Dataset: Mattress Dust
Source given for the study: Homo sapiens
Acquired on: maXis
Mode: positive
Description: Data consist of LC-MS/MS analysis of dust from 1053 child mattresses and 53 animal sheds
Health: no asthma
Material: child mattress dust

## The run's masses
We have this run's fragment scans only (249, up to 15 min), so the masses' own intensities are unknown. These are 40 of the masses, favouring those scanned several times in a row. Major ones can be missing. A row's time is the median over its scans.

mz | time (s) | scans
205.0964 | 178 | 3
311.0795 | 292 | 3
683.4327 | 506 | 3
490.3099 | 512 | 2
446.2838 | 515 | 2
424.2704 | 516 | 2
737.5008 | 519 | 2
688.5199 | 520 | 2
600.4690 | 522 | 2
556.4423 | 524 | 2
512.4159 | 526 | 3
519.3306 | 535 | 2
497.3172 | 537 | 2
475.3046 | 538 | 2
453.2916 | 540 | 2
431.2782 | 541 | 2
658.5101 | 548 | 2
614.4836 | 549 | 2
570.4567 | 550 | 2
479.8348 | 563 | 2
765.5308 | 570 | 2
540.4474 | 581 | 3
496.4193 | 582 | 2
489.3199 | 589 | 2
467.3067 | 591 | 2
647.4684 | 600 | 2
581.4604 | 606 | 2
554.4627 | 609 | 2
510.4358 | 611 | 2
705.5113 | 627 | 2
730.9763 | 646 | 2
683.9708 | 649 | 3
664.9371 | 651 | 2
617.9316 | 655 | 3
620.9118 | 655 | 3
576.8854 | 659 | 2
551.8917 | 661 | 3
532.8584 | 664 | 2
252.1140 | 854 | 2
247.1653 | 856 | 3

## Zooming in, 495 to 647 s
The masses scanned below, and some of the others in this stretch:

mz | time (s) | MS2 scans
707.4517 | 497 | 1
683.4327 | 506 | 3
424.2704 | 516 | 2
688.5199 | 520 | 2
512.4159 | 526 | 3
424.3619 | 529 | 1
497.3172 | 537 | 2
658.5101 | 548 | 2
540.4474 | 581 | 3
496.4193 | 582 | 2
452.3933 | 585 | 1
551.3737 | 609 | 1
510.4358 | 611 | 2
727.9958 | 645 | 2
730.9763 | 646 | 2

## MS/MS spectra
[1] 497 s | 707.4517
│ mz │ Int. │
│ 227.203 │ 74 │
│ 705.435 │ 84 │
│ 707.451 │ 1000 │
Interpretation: Best ion formula, uncertain: C34H68NaO13+. A better scan would help confirm this.

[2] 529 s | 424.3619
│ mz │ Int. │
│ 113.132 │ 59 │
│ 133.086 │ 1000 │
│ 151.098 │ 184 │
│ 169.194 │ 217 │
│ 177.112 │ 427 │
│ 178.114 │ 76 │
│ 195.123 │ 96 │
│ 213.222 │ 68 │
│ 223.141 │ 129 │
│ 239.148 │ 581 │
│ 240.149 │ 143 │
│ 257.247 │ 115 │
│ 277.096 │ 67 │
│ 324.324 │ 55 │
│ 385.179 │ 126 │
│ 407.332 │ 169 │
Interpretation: [M+NH4]+ of C22H46O6; probably Laureth-5, CCCCCCCCCCCCOCCOCCOCCOCCOCCO or a near isomer.
Annotated peaks:
- m/z 113.132 C8H17+
- m/z 151.098 C6H15O4+
- m/z 169.194 C12H25+
- m/z 195.123 C8H19O5+
- m/z 213.222 C14H29O+
- m/z 239.148 C10H23O6+
- m/z 324.324 C21H42NO+
- m/z 407.332 C22H47O6+ (loss of NH3)

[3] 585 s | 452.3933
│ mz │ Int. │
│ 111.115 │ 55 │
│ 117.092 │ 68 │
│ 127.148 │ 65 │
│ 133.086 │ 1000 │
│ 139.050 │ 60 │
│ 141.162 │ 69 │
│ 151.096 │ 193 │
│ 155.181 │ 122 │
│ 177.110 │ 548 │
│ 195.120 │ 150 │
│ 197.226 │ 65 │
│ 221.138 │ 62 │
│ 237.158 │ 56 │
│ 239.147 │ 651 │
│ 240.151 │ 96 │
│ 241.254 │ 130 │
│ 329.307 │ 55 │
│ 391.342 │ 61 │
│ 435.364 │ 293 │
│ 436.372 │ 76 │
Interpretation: Tentatively CCCCCCCCCCCCCCOCCOCCOCCOCCOCCO or a related isomer (C24H50O6, [M+NH4]+). Class: Organooxygen compounds.
Annotated peaks:
- m/z 111.115 C8H15+
- m/z 117.092 C6H13O2+
- m/z 127.148 C9H19+
- m/z 141.162 C10H21+
- m/z 151.096 C6H15O4+
- m/z 155.181 C11H23+
- m/z 197.226 C14H29+
- m/z 239.147 C10H23O6+
- m/z 241.254 C16H33O+
- m/z 391.342 C22H47O5+ (loss of C2H7NO)
- m/z 435.364 C24H51O6+ (loss of NH3)

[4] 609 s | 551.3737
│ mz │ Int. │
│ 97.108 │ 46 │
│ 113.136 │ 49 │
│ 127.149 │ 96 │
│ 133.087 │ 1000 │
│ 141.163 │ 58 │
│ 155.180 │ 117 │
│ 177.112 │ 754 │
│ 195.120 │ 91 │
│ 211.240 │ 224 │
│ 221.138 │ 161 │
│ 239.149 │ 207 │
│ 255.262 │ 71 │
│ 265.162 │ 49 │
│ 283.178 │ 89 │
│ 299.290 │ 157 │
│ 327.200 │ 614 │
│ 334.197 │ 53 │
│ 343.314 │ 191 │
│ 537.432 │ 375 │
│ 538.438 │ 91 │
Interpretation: By mass alone: 155.180 C11H23+, 141.163 C10H21+, 127.149 C9H19+.

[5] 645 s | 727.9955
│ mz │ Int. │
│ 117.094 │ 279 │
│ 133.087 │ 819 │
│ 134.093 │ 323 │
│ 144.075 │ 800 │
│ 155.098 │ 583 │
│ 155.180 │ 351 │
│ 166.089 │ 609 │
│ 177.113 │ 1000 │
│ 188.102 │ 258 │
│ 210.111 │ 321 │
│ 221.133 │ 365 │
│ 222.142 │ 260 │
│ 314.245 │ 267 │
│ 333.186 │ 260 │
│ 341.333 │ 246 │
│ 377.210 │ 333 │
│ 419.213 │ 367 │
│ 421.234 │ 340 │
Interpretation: By mass alone: 155.180 C11H23+.

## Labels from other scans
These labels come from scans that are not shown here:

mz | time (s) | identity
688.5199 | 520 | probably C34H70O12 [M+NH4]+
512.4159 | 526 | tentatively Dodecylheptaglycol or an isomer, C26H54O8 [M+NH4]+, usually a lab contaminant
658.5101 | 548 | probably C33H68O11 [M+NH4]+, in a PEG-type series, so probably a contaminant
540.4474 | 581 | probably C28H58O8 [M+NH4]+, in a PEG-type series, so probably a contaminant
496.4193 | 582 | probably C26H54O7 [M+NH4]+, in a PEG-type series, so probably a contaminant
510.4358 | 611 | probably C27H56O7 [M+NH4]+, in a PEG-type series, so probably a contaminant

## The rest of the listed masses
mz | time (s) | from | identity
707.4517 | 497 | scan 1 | tentatively C34H68NaO13+
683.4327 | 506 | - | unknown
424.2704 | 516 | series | likely an ethoxylated polymer, in a series 44.026 Da apart in neutral mass
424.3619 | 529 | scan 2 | likely Laureth-5 or an isomer, C22H46O6 [M+NH4]+, usually a lab contaminant
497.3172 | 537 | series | likely an ethoxylated polymer, in a series 44.026 Da apart in neutral mass
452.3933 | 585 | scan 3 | tentatively CCCCCCCCCCCCCCOCCOCCOCCOCCOCCO or an isomer, C24H50O6 [M+NH4]+, usually a lab contaminant
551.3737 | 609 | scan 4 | unknown
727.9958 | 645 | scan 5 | unknown
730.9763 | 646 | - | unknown